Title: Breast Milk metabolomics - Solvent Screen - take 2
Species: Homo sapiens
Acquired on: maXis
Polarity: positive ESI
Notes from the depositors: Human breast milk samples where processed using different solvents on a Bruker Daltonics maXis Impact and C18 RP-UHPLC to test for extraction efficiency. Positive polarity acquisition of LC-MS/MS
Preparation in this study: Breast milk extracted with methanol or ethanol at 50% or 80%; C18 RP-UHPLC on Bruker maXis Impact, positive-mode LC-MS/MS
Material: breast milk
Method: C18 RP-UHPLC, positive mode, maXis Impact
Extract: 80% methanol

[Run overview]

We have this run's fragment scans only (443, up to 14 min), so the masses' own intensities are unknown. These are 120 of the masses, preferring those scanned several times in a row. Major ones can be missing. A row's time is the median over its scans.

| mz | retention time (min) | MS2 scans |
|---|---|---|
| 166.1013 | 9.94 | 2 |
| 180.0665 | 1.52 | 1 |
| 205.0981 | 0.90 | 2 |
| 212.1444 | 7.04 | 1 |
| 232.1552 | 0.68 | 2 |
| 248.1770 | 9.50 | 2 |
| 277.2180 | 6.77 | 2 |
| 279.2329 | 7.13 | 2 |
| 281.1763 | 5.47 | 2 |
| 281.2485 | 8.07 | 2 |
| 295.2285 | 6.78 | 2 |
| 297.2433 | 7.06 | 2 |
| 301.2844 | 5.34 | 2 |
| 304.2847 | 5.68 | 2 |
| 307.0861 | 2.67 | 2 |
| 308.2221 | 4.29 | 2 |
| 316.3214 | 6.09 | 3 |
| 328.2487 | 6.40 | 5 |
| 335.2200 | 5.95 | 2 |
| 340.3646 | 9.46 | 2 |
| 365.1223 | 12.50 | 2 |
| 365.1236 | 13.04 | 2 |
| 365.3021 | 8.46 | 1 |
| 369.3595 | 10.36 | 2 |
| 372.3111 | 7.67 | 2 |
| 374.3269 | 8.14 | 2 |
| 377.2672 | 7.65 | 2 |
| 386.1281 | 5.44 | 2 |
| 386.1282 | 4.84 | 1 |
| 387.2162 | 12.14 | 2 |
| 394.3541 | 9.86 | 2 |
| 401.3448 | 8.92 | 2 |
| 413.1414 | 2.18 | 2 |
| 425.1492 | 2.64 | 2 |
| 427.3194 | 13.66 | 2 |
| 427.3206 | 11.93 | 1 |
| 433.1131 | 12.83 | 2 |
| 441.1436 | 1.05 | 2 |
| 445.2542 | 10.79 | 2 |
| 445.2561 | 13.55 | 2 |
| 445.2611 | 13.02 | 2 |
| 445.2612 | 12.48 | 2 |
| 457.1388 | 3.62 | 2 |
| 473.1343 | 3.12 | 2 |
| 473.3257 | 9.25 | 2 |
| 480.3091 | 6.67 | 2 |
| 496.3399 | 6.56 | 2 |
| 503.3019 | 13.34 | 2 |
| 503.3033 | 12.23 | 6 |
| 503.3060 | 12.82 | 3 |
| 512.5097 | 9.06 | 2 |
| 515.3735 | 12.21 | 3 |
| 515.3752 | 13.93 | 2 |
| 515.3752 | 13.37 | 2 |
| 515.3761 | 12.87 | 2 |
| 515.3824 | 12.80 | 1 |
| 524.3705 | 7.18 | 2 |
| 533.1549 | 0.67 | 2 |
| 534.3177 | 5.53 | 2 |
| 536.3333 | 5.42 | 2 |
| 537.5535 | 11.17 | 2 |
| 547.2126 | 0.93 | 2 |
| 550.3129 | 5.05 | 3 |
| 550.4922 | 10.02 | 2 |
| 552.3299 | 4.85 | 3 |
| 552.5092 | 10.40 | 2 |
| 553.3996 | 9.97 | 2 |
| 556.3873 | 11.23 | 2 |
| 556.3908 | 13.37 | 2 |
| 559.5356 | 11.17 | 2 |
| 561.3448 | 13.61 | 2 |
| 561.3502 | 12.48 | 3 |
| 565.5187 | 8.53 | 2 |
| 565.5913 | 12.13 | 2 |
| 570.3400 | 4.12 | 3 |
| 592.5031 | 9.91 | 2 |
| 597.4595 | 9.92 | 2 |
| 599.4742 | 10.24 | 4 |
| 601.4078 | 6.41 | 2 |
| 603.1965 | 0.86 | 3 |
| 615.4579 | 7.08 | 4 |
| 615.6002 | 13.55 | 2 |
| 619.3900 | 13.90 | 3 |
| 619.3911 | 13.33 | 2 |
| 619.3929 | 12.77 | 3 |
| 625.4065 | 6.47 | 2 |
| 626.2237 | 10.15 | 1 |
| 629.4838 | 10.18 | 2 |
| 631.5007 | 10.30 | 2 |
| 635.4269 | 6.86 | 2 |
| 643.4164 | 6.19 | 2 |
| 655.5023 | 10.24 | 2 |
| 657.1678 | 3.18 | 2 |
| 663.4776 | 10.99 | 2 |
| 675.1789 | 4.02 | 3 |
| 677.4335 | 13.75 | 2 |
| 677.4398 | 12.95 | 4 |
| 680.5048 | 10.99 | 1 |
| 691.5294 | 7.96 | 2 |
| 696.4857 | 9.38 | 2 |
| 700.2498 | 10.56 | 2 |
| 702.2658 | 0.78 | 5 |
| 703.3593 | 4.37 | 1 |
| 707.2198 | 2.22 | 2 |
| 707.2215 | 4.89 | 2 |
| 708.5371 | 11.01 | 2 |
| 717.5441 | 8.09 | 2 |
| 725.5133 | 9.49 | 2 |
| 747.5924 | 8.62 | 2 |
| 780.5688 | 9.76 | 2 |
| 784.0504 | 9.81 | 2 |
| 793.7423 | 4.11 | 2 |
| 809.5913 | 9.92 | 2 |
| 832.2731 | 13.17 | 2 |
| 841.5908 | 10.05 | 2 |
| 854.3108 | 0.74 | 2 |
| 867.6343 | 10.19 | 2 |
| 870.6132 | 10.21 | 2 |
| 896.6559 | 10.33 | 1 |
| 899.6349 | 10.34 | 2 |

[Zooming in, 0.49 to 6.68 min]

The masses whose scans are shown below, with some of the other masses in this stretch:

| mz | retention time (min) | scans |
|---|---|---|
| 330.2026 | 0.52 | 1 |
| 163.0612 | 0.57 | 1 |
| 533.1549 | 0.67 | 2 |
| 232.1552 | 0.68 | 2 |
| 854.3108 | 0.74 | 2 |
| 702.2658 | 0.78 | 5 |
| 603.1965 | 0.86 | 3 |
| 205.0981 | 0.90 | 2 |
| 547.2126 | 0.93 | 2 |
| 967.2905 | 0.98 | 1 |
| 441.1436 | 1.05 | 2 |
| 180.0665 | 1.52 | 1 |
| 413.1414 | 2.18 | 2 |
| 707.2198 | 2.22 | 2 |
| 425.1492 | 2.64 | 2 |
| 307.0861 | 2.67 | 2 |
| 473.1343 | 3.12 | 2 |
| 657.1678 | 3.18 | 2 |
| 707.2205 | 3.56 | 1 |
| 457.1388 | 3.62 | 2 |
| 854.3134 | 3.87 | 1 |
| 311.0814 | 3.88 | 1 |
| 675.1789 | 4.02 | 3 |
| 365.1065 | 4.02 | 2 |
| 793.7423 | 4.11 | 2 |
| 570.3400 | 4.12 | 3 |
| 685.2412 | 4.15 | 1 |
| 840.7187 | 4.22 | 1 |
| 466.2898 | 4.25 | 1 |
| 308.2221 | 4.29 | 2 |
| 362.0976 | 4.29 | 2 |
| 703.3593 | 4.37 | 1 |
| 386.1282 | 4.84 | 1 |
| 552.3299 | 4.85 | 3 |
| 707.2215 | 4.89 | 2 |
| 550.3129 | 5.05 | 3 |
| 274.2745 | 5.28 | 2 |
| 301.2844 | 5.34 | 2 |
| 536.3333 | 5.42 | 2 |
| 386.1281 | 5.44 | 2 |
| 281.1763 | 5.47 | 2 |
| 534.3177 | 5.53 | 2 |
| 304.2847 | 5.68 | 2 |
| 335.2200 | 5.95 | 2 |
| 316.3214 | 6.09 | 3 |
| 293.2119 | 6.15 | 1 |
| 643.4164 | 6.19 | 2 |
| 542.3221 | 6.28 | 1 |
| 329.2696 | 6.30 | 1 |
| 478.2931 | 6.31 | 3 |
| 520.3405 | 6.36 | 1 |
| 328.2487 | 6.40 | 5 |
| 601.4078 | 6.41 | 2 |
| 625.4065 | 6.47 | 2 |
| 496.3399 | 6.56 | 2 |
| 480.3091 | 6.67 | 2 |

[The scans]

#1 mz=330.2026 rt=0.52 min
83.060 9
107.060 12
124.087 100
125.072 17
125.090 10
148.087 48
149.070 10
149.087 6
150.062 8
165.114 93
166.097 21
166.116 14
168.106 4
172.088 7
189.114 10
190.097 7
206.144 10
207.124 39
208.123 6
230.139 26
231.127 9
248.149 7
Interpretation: Tentative formulas, best first: C15H28N3O5+ 0.17.

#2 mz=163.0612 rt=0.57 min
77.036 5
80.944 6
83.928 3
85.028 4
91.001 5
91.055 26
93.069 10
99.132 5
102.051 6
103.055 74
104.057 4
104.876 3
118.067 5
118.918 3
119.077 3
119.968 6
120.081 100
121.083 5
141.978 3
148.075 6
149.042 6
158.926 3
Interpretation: Low-mass fragments fit 103.055 C8H7+.

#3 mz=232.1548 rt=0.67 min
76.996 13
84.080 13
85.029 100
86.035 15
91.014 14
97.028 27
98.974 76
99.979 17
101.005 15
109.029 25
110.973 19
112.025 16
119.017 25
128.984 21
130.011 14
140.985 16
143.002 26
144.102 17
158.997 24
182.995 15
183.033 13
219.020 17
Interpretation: Fragments are those of a acylcarnitine. Mass fits CAR 4:0, C11H21NO4, as [M+H]+.
Fragment ions: 84.080 C5H10N+ | 85.029 C4H5O2+ | 97.028 C5H5O2+ | 109.029 C6H5O2+ | 144.102 C7H14NO2+ (loss of C4H8O2)

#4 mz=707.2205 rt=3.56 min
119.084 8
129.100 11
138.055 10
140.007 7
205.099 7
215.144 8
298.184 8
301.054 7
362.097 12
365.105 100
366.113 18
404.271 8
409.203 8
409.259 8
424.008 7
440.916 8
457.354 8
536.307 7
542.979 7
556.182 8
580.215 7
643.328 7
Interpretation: Unknown.

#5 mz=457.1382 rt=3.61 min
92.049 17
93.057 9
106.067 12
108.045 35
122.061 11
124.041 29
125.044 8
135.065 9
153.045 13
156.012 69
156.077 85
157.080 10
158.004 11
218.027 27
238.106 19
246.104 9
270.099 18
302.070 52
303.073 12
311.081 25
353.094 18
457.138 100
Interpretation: Likely formula C18H24N4O8S ([M+H]+, ion C18H25N4O8S+). Estimated probability 0.96. Likely class: Benzene and substituted derivatives.
Structure candidates for C18H24N4O8S [M+H]+, most likely first: COc1cc(NS(=O)(=O)c2ccc(NC3OC(C)C(O)C(O)C3O)cc2)nc(OC)n1 (in silico): 22% | none of these: 78%
Fragment ions: 92.049 C6H6N+ | 106.067 C7H8N+ | 108.045 C6H6NO+ | 122.061 C7H8NO+ | 156.012 C6H6NO2S+ | 156.077 C6H10N3O2+ | 238.106 C12H16NO4+ | 302.070 C12H16NO6S+ | 311.081 C12H15N4O4S+ | 457.138 C18H25N4O8S+ precursor

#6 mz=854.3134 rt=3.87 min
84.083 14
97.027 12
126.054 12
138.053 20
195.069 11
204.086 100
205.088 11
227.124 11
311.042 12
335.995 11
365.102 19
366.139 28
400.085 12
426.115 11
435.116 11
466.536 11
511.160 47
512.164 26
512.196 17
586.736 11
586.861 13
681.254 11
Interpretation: [M+H]+ of C32H55NO25; a weak lead is Glycan LNFP I, CC(=O)NC1C(OC2C(O)C(CO)OC(OC3C(CO)OC(O)C(O)C3O)C2O)OC(CO)C(O)C1OC1OC(CO)C(O)C(O)C1OC1OC(C)C(O)C(O)C1O or something close to it. Estimated probability 0.69.
Structure candidates for C32H55NO25 [M+H]+, most likely first: Glycan LNFP I, CC(=O)NC1C(OC2C(O)C(CO)OC(OC3C(CO)OC(O)C(O)C3O)C2O)OC(CO)C(O)C1OC1OC(CO)C(O)C(O)C1OC1OC(C)C(O)C(O)C1O: 6% | CC(=O)NC1C(OC2C(O)C(CO)OC(OC3C(CO)OC(O)C(O)C3O)C2O)OC(CO)C(OC2OC(C)C(O)C(O)C2O)C1OC1OC(CO)C(O)C(O)C1O: 5% | none of these: 89%
Fragment ions: 97.027 C5H5O2+ | 126.054 C6H8NO2+ | 138.053 C7H8NO2+ | 204.086 C8H14NO5+ | 365.102 C21H17O6+ | 366.139 C14H24NO10+ | 511.160 C20H31O15+ | 512.164 C19H30NO15+ | 512.196 C20H34NO14+ | 681.254 C29H45O18+

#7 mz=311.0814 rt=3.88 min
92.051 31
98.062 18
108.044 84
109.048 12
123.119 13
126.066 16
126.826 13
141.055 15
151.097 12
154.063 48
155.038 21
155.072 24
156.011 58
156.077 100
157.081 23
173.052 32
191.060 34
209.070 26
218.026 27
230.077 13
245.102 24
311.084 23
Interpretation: Sulfadimethoxine, COc1cc(NS(=O)(=O)c2ccc(N)cc2)nc(OC)n1 or a close isomer (C12H14N4O4S, [M+H]+). Estimated probability 0.93. Likely class: Benzene and substituted derivatives.
Structure candidates for C12H14N4O4S [M+H]+, most likely first: Sulfadimethoxine, COc1cc(NS(=O)(=O)c2ccc(N)cc2)nc(OC)n1: 47% | sulphamoprine, COc1cc(OC)nc(NS(=O)(=O)c2ccc(N)cc2)n1: 25% | Sulfadoxine, COc1ncnc(NS(=O)(=O)c2ccc(N)cc2)c1OC: 21% | none of these: 7%
Fragment ions: 108.044 C6H6NO+ | 126.066 C5H8N3O+ | 141.055 C7H9O3+ | 156.011 C6H6NO2S+ | 156.077 C6H10N3O2+ | 191.060 C5H11N4O2S+ | 218.026 C11H8NO2S+ (loss of CH7N3O2) | 245.102 C12H13N4O2+ (loss of H2O2S) | 311.084 C12H15N4O4S+ precursor

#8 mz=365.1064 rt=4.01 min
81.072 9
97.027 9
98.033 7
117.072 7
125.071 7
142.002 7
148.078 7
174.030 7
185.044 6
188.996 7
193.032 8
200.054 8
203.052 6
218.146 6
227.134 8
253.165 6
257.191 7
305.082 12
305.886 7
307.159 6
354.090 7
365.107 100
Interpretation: Ion formula probably C12H22NaO11+.

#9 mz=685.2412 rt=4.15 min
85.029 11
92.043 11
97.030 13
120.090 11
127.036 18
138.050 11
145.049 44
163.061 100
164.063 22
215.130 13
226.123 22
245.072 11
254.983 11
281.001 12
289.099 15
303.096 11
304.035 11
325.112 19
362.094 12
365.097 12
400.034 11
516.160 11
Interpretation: Ion formula probably C24H45O22+. Estimated probability 0.84.
Fragment ions: 85.029 C4H5O2+ | 145.049 C6H9O4+ | 163.061 C6H11O5+ | 289.099 C23H13+ | 325.112 C12H21O10+

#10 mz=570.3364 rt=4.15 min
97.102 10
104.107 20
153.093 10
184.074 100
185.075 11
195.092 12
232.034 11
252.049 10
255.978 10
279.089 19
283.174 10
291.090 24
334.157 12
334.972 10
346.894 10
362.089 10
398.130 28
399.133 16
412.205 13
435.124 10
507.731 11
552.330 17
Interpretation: Low-mass fragments fit 104.107 C5H14NO+, 97.102 C7H13+. Often a marker: 104.107 (choline); isomers are possible.

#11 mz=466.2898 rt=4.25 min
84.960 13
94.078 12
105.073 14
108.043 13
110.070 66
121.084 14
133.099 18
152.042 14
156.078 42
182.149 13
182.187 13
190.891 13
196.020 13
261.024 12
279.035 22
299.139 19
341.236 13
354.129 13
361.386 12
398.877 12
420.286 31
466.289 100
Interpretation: Mass differences fit CH2O2 to 420.286. Low-mass fragments fit 121.084 C5H13O3+.

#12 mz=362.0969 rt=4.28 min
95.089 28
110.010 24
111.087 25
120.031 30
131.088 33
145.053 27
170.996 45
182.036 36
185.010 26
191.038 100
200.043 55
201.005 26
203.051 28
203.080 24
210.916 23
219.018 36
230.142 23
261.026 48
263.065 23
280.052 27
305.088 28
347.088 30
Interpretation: Mass differences fit C6H10O5 to 200.043, C6H12O6 to 182.036.

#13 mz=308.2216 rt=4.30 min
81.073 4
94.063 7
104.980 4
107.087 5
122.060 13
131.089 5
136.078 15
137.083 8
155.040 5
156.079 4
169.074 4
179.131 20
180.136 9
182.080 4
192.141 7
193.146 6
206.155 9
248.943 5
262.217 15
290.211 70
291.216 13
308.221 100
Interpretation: Ion formula C18H30NO3+; adduct and structure open. Estimated probability 0.92.
Structure candidates for C18H29NO3 [M+H]+, most likely first: O=C(O)CC1(CN2CC3(CCCCC3)CC2=O)CCCCC1: 22% | none of these: 78%
Fragment ions: 94.063 C6H8N+ | 122.060 C7H8NO+ | 182.080 C9H12NO3+ | 206.155 C13H20NO+ | 262.217 C17H28NO+ (loss of CH2O2) | 290.211 C18H28NO2+ (loss of H2O) | 308.221 C18H30NO3+ precursor

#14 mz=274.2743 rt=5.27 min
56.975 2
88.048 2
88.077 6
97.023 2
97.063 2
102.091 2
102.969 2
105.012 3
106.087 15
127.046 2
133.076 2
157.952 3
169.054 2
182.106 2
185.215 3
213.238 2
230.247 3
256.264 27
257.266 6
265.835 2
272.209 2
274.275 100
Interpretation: Ion formula C16H36NO2+; adduct and structure open. Estimated probability 0.93.
Fragment ions: 88.077 C4H10NO+ | 102.091 C5H12NO+ | 106.087 C4H12NO2+ | 230.247 C14H32NO+ (loss of C2H4O) | 256.264 C16H34NO+ (loss of H2O) | 274.275 C16H36NO2+ precursor

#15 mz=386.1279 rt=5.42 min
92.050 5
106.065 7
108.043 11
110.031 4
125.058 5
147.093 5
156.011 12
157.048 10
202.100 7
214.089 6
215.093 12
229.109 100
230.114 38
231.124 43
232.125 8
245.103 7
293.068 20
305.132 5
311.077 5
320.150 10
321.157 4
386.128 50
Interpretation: Likely formula C18H19N5O3S ([M+H]+, ion C18H20N5O3S+). Estimated probability 0.94. Likely class: Benzene and substituted derivatives.
Structure candidates for C18H19N5O3S [M+H]+, most likely first: Nc1ccc(S(=O)(=O)Nc2nc3ccccc3nc2N2CCOCC2)cc1: 11% | none of these: 89%
Fragment ions: 92.050 C6H6N+ | 106.065 C7H8N+ | 108.043 C6H6NO+ | 147.093 C9H11N2+ | 156.011 C6H6NO2S+ | 214.089 C10H16NO2S+ | 215.093 C11H11N4O+ | 229.109 C12H13N4O+ | 231.124 C12H15N4O+ | 245.103 C12H13N4O2+ | 320.150 C18H18N5O+ (loss of H2O2S) | 386.128 C18H20N5O3S+ precursor

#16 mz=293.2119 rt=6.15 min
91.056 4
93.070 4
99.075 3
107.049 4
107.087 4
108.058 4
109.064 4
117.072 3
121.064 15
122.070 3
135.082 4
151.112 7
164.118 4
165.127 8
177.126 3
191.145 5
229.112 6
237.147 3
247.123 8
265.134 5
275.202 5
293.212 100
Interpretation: Ion formula C18H29O3+; adduct and structure open. Estimated probability 0.96.
Structure candidates for C18H28O3 [M+H]+, most likely first: 8-[3-oxo-2-[(E)-pent-2-enyl]cyclopenten-1-yl]octanoic acid, CCC=CCC1=C(CCCCCCCC(=O)O)CCC1=O: 25% | CCCCCC1C=CC(=O)C1=CCCCCCCC(=O)O (in silico): 3% | none of these: 72%
Fragment ions: 91.056 C7H7+ | 93.070 C7H9+ | 107.049 C7H7O+ | 109.064 C7H9O+ | 121.064 C8H9O+ | 135.082 C9H11O+ | 151.112 C10H15O+ | 165.127 C11H17O+ | 177.126 C12H17O+ | 191.145 C13H19O+ | 237.147 C14H21O3+ (loss of C4H8) | 275.202 C18H27O2+ (loss of H2O) | 293.212 C18H29O3+ precursor

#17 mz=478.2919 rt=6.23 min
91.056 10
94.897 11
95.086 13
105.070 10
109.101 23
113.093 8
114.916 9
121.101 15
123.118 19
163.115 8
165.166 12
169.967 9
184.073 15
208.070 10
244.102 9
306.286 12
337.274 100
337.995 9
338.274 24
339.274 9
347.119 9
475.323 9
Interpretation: Ion formula probably C23H45NO7P+. Estimated probability 0.80. Likely class: Glycerophospholipids.
Fragment ions: 91.056 C7H7+ | 95.086 C7H11+ | 105.070 C8H9+ | 109.101 C8H13+ | 121.101 C9H13+ | 123.118 C9H15+ | 184.073 C5H15NO4P+ | 337.274 C21H37O3+

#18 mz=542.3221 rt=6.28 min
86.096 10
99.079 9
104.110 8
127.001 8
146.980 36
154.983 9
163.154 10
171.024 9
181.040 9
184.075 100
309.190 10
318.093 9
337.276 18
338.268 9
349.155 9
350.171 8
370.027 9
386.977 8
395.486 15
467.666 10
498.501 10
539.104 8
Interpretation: Ion formula C26H50NNaO7P+; adduct and structure open. Estimated probability 0.93. Likely class: Glycerophospholipids. Another ion of the same compound would help confirm this.
Fragment ions: 86.096 C5H12N+ | 99.079 C6H11O+ | 146.980 C2H5NaO4P+

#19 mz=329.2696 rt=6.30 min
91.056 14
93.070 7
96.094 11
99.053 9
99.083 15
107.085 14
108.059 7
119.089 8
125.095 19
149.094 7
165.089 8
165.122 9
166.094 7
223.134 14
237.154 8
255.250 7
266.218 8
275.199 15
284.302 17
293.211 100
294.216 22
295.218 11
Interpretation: Not annotated.

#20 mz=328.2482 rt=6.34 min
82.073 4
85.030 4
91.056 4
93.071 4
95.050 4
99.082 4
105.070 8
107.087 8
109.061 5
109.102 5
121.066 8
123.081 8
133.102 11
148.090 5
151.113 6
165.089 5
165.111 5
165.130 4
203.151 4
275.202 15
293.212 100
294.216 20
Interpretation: Likely formula C18H30O4 ([M+NH4]+, ion C18H34NO4+). Estimated probability 0.94.
Fragment ions: 85.030 C4H5O2+ | 93.071 C7H9+ | 105.070 C8H9+ | 109.102 C8H13+ | 121.066 C8H9O+ | 123.081 C8H11O+ | 133.102 C10H13+ | 151.113 C10H15O+ | 165.089 C10H13O2+ | 165.111 C7H17O4+ | 275.202 C18H27O2+ (loss of 2 H2O + NH3) | 293.212 C18H29O3+ (loss of H2O + NH3)

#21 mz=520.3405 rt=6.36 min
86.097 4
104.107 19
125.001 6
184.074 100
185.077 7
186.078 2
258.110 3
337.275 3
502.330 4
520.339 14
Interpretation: LPC 18:2, C26H50NO7P, [M+H]+; lysophosphatidylcholine by its class-specific fragments.
Fragment ions: 86.097 C5H12N+ | 104.107 C5H14NO+ | 125.001 C2H6O4P+ | 502.330 C26H49NO6P+ (loss of H2O) | 520.339 C26H51NO7P+ precursor

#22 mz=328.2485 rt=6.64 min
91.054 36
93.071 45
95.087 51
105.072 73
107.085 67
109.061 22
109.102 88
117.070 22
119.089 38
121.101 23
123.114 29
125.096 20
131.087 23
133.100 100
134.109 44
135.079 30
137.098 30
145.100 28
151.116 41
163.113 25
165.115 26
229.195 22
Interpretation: Ion formula C18H34NO4+; adduct and structure open. Estimated probability 1.00.
Fragment ions: 91.054 C7H7+ | 93.071 C7H9+ | 95.087 C7H11+ | 105.072 C8H9+ | 107.085 C8H11+ | 109.102 C8H13+ | 117.070 C9H9+ | 121.101 C9H13+ | 125.096 C8H13O+ | 131.087 C10H11+ | 133.100 C10H13+ | 135.079 C9H11O+ | 137.098 C9H13O+ | 145.100 C11H13+ | 163.113 C11H15O+ | 229.195 C17H25+

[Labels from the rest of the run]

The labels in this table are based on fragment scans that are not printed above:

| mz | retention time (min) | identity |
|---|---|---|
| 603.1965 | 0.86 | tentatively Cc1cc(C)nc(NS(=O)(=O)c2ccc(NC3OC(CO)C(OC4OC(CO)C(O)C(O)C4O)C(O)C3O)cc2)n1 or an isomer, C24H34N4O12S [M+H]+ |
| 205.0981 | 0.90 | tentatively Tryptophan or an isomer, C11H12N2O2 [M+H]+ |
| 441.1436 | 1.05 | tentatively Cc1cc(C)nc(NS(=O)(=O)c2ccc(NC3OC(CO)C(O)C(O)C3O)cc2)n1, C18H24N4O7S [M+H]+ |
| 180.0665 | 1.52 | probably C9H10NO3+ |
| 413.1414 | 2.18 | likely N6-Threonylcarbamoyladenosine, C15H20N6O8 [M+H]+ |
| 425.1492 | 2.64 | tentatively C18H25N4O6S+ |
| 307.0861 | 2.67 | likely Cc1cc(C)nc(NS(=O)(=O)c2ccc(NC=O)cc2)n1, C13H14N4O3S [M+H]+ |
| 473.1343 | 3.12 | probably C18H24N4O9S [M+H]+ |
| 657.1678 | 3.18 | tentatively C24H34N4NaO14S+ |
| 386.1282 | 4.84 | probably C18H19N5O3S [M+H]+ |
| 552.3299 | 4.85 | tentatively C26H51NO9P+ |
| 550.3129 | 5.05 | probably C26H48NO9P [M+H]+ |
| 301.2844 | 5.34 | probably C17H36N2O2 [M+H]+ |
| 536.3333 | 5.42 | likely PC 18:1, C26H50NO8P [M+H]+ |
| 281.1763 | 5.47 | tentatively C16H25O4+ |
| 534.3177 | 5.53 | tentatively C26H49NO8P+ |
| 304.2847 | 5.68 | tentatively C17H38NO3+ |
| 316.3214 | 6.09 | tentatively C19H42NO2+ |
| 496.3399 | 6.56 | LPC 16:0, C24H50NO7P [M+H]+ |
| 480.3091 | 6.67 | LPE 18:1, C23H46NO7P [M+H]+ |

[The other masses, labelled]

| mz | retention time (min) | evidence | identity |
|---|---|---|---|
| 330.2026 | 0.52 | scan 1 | unlabelled |
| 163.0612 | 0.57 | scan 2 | unlabelled |
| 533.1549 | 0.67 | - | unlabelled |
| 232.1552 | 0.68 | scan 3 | CAR 4:0, C11H21NO4 [M+H]+ |
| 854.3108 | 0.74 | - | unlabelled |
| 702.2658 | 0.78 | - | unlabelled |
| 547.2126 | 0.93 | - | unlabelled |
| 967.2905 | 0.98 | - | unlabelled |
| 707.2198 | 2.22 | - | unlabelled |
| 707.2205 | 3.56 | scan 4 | unlabelled |
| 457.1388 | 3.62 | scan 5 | probably C18H24N4O8S [M+H]+ |
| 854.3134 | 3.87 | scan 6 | tentatively Glycan LNFP I or an isomer, C32H55NO25 [M+H]+ |
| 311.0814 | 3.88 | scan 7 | Sulfadimethoxine or an isomer, C12H14N4O4S [M+H]+, often an added standard |
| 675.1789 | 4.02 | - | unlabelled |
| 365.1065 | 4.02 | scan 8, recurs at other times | tentatively C12H22NaO11+ (perhaps background, or a peak's tail) |
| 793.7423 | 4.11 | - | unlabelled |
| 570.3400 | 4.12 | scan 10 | unlabelled |
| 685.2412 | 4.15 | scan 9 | tentatively C24H45O22+ |
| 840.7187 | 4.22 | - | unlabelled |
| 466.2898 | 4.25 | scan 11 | unlabelled |
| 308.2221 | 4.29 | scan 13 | C18H30NO3+ |
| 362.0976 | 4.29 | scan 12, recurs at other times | unlabelled (perhaps background, or a peak's tail) |
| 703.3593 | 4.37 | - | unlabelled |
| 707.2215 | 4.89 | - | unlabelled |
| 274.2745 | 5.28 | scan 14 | C16H36NO2+ |
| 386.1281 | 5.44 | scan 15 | probably C18H19N5O3S [M+H]+ |
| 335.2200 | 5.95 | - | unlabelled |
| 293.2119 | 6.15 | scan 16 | C18H29O3+ |
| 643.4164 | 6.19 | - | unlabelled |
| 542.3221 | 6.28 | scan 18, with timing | probably [M+Na]+ of the molecule that gives 520.3405 (LPC 18:2) |
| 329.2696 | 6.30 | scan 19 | unlabelled |
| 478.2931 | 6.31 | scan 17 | tentatively C23H45NO7P+ |
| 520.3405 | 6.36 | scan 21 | LPC 18:2, C26H50NO7P [M+H]+ |
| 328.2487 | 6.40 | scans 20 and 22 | probably C18H30O4 [M+NH4]+ |
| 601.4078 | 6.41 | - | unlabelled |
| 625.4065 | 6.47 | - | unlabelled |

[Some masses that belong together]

- At 6.36 min, 2 masses probably come from one molecule, LPC 18:2 (C26H50NO7P): 520.3405 [M+H]+ and 542.3221 [M+Na]+.